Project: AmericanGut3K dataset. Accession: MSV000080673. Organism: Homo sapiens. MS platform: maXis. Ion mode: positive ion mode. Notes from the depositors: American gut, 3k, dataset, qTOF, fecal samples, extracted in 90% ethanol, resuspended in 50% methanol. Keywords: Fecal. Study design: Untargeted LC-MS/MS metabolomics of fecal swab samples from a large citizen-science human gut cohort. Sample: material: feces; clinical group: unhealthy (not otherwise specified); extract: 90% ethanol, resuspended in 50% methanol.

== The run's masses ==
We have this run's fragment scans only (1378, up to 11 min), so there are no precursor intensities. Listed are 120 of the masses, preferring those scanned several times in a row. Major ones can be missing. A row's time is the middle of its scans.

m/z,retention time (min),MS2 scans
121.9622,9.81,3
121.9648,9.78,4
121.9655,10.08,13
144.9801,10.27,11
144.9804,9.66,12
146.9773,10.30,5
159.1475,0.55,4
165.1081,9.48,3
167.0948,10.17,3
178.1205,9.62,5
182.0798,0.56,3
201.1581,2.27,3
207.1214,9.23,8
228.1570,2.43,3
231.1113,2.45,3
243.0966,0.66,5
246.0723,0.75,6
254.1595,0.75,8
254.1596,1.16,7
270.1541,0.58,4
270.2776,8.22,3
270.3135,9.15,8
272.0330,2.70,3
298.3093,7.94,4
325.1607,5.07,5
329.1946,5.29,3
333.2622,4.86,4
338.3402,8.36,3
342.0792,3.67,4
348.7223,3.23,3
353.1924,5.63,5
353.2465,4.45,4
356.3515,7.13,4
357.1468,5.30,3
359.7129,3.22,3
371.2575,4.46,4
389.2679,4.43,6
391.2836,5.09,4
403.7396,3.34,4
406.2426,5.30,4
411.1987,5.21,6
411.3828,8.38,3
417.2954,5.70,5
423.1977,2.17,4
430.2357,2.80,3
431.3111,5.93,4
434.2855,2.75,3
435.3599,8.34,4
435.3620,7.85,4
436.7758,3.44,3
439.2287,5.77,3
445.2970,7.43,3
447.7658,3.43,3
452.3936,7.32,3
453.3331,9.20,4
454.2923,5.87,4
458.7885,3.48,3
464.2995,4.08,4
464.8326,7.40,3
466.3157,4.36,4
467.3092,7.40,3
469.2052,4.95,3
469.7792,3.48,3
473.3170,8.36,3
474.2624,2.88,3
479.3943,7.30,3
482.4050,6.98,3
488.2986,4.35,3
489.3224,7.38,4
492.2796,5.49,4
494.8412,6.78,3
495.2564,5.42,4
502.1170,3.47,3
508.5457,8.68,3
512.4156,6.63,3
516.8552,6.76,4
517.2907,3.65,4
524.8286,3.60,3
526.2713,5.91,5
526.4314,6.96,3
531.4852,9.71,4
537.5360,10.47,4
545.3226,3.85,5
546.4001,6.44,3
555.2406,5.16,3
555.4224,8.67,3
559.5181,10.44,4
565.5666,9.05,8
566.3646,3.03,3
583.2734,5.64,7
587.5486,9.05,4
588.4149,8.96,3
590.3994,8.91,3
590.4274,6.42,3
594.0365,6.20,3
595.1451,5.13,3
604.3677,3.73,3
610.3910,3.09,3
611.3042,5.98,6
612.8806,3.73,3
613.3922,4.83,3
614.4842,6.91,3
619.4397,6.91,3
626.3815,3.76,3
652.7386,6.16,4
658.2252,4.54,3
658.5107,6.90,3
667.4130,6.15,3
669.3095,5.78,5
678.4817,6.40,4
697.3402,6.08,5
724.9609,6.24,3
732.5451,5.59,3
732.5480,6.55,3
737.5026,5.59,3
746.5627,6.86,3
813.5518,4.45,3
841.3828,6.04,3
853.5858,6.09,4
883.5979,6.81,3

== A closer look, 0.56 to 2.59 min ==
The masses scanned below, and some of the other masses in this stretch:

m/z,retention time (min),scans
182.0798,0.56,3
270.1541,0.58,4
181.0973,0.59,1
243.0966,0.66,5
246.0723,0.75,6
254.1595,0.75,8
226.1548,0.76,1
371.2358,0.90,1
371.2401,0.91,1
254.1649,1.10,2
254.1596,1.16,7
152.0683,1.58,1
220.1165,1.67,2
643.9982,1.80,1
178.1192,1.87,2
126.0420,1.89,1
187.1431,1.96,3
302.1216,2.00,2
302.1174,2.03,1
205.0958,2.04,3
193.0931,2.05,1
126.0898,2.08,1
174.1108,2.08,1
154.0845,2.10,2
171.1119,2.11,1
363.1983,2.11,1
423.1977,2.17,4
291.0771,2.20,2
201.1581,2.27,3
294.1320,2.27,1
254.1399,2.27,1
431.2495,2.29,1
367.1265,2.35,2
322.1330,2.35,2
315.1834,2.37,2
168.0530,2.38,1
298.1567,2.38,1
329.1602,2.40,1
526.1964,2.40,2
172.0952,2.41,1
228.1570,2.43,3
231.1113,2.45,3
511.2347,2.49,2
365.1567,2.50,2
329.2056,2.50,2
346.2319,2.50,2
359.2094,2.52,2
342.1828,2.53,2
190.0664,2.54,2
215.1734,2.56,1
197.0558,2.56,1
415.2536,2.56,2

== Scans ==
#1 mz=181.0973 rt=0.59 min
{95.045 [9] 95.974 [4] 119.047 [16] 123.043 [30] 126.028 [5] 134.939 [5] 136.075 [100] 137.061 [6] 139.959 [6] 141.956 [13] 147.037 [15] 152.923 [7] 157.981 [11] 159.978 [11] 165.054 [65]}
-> Precursor loses CH3NO to 136.075. Ion formula probably C9H13N2O2+. This scan alone may not settle the call. Much of the strong signal is not assigned to this ion.

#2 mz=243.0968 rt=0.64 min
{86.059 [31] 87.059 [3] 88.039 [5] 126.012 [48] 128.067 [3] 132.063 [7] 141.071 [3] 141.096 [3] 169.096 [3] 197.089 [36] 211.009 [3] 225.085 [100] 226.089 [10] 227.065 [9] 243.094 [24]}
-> Precursor loses H2O to 225.085. By mass alone: 88.039 C3H6NO2+. No confident formula. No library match.

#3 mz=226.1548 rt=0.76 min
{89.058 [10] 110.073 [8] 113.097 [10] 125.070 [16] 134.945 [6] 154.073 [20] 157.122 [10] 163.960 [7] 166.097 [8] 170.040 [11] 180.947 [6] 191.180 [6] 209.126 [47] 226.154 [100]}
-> Ion formula probably C11H20N3O2+.

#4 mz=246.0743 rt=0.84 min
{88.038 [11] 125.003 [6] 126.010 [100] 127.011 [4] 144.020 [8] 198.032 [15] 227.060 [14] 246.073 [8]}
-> Reads as iron adduct ion (FeC10H22OS+). Confidence 0.53.

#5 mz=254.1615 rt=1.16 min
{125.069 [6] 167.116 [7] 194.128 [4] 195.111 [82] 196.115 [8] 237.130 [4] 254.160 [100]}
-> Tentatively Verpacamide A, NC(N)=NCCCC1NC(=O)C2CCCN2C1=O or a related isomer (C11H19N5O2, [M+H]+). Confidence 0.59. Likely class: Carboxylic acids and derivatives.

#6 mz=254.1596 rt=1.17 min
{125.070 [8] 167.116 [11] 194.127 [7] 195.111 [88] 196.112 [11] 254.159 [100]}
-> Tentatively Verpacamide A, NC(N)=NCCCC1NC(=O)C2CCCN2C1=O or a related isomer (C11H19N5O2, [M+H]+). Confidence 0.59. Likely class: Carboxylic acids and derivatives.

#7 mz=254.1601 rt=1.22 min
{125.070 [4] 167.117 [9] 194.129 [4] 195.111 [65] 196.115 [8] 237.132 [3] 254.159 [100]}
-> Tentatively Verpacamide A, NC(N)=NCCCC1NC(=O)C2CCCN2C1=O or a related isomer (C11H19N5O2, [M+H]+). Confidence 0.59. Likely class: Carboxylic acids and derivatives.

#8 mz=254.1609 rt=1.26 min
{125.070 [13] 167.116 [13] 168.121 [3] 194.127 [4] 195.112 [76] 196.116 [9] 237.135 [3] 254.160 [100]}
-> Tentatively Verpacamide A, NC(N)=NCCCC1NC(=O)C2CCCN2C1=O or a related isomer (C11H19N5O2, [M+H]+). Confidence 0.58. Likely class: Carboxylic acids and derivatives.

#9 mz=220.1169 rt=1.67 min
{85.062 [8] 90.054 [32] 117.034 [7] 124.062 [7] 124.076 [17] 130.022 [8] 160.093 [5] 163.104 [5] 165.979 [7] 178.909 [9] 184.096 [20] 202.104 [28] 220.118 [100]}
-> Precursor loses 2 H2O to 184.096. Ion formula C9H18NO5+; adduct and structure open. This scan alone may not settle the call.

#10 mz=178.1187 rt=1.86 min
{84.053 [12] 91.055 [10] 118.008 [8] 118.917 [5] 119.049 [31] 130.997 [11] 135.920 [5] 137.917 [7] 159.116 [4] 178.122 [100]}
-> No confident formula. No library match.

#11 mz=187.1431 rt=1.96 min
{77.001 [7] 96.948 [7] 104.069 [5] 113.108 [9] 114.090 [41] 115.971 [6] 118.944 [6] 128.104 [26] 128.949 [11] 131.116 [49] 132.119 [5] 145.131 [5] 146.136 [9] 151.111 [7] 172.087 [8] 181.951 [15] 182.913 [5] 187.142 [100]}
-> Precursor loses C2H2O to 145.131. By mass alone: 113.108 C6H13N2+. No confident formula. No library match.

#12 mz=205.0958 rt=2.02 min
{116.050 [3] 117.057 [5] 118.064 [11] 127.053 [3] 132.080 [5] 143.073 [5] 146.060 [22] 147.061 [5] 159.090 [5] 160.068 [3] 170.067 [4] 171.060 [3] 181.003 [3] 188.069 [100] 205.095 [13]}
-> Precursor loses NH3 to 188.069. By mass alone: 118.064 C8H8N+. Candidate ion formulas, none certain: C9H12F3N2+, score 0.15; C9H14N2NaO2+, score 0.14. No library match.

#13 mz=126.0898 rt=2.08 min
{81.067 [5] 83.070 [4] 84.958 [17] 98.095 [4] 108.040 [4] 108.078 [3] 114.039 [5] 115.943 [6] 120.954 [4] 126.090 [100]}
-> Precursor loses H2O to 108.078, CO to 98.095. No confident formula. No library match.

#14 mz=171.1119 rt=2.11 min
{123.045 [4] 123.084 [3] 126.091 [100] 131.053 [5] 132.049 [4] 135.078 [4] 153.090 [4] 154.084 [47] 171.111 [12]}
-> Precursor loses NH3 to 154.084, CH3NO to 126.091. Likely Levetiracetam, CCC(C(N)=O)N1CCCC1=O (C8H14N2O2, [M+H]+). This scan alone may not settle the call. Confidence 0.83.
Structure candidates for C8H14N2O2 [M+H]+, most likely first:
- 0.83 Levetiracetam, CCC(C(N)=O)N1CCCC1=O
- 0.17 something else

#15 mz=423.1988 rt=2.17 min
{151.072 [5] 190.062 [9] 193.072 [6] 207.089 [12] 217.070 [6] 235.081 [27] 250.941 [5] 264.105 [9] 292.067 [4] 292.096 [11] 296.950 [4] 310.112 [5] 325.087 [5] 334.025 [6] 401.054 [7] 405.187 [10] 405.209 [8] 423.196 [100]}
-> Precursor loses H2O to 405.187. No confident formula. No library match.

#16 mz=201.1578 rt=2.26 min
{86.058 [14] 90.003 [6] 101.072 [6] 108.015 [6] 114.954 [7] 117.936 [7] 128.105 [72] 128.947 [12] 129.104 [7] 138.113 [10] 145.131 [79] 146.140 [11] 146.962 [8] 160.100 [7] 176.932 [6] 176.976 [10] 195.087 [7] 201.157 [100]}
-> By mass alone: 146.140 C5H16N5+. No confident formula. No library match.

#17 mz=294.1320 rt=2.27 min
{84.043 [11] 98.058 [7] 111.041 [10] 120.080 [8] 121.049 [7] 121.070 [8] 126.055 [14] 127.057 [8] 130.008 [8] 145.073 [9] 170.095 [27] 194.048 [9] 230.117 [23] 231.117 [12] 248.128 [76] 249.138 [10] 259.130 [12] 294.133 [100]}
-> Ion formula C15H20NO5+; adduct and structure open. This scan alone may not settle the call. Confidence 0.94.

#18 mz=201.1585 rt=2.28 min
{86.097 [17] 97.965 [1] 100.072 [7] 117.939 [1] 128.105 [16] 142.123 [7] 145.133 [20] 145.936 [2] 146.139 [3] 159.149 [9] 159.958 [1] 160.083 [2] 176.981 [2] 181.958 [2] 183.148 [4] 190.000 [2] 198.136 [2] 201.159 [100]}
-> Precursor loses H2O to 183.148. Ion C10H21N2O2+, likely [M+H]+ of C10H20N2O2; structure open. This scan alone may not settle the call. Confidence 0.89.
Structure candidates for C10H20N2O2 [M+H]+, most likely first:
- 0.10 CCC(=O)NCCCCCNC(C)=O (in silico)
- 0.90 something else

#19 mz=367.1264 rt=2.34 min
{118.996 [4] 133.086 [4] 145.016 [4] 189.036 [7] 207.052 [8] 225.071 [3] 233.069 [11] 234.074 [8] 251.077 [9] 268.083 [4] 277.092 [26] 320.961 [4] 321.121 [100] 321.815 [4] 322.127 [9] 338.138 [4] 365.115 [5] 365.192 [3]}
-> Precursor loses CH2O2 to 321.121. Ion formula probably C20H19N2O5+. This scan alone may not settle the call. Confidence 0.78.

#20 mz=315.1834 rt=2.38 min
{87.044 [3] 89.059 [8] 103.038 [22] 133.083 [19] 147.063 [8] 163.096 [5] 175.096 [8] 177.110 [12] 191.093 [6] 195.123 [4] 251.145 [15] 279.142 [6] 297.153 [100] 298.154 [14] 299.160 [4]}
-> Reads as magnesium adduct ion (MgC15H31O3S+). Confidence 0.50.

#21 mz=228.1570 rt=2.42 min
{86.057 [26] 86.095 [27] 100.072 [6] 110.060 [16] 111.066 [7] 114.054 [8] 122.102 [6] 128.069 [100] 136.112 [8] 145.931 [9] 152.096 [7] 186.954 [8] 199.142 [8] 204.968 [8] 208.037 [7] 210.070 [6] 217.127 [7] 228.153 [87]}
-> By mass alone: 136.112 C9H14N+, 114.054 C5H8NO2+, 86.095 C5H12N+. Commonly read as 86.095 (leucine or isoleucine immonium), though other structures fit. No confident formula. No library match.

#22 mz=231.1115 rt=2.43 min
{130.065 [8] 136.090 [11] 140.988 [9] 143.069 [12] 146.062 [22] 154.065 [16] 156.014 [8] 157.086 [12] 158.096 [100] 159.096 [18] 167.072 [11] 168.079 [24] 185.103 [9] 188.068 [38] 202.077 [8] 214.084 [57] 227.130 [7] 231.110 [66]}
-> Precursor loses NH3 to 214.084. By mass alone: 158.096 C11H12N+, 130.065 C9H8N+. No confident formula. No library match.

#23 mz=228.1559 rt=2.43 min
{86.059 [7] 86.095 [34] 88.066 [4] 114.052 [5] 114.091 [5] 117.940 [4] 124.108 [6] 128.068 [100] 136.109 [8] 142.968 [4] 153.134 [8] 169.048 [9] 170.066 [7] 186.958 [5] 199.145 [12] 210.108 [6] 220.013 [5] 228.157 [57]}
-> By mass alone: 86.095 C5H12N+. Commonly read as 86.095 (leucine or isoleucine immonium), though other structures fit. No confident formula. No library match.

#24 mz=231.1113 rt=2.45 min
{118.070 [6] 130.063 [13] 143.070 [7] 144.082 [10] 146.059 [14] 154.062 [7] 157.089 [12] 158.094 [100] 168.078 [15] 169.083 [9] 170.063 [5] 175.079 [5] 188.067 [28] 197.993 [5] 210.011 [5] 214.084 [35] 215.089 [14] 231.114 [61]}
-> Precursor loses NH3 to 214.084. Ion formula probably C13H15N2O2+. This scan alone may not settle the call. Much of the strong signal is not assigned to this ion.

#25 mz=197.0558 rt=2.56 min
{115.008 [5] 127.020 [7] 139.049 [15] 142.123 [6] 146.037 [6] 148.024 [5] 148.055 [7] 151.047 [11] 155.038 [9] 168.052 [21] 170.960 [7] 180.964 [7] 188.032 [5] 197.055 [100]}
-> By mass alone: 139.049 C6H7N2O2+. No confident formula. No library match.

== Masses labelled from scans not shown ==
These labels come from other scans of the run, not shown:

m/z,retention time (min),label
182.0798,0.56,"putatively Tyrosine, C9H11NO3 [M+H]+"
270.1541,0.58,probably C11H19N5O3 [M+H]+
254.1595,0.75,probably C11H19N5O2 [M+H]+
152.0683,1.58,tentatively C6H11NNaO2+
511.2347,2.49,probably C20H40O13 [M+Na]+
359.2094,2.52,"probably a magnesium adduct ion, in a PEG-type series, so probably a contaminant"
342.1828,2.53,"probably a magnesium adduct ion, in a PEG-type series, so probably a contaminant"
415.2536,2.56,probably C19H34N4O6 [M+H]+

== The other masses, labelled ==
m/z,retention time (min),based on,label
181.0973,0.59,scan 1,tentatively C9H13N2O2+ (the spectrum may be mixed)
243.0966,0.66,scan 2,unassigned
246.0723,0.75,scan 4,probably an iron adduct ion
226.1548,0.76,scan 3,tentatively C11H20N3O2+
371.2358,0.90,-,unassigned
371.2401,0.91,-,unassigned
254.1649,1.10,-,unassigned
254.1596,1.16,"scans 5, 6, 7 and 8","tentatively Verpacamide A or an isomer, C11H19N5O2 [M+H]+"
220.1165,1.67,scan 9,probably C9H18NO5+
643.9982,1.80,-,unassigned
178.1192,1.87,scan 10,unassigned
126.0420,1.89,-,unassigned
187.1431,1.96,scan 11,unassigned
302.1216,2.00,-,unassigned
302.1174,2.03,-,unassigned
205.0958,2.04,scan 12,unassigned
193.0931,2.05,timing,probably [M+Na]+ of the molecule that gives 171.1119 (likely Levetiracetam)
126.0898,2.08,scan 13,unassigned
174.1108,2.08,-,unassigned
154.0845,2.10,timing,probably [M+H-NH3]+ of the molecule that gives 171.1119 (likely Levetiracetam)
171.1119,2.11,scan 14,"likely Levetiracetam, C8H14N2O2 [M+H]+"
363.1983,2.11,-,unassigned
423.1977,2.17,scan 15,unassigned
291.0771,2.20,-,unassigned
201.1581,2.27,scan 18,probably C10H20N2O2 [M+H]+
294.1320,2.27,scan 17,probably C15H20NO5+
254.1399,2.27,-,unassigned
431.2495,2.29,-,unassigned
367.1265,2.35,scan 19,tentatively C20H19N2O5+
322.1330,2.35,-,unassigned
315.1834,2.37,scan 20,"probably a magnesium adduct ion, in a PEG-type series, so probably a contaminant"
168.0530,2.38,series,"likely a PEG-type polymer or detergent, one of a series 44.026 Da apart in neutral mass"
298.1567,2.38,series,"likely a PEG-type polymer or detergent, one of a series 44.026 Da apart in neutral mass"
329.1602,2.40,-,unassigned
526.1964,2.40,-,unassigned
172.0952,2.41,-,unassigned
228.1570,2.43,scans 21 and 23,unassigned
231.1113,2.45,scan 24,tentatively C13H15N2O2+ (the spectrum may be mixed)
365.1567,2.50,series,"likely a PEG-type polymer or detergent, one of a series 44.026 Da apart in neutral mass"
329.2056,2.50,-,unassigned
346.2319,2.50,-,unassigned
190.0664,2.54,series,"likely a PEG-type polymer or detergent, one of a series 44.026 Da apart in neutral mass"
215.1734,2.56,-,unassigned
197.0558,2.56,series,"likely a PEG-type polymer or detergent, one of a series 44.026 Da apart in neutral mass"

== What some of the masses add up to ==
- At 2.11 min, 3 masses probably come from one molecule, likely Levetiracetam (C8H14N2O2): 171.1119 [M+H]+, 193.0931 [M+Na]+ and 154.0845 [M+H-NH3]+.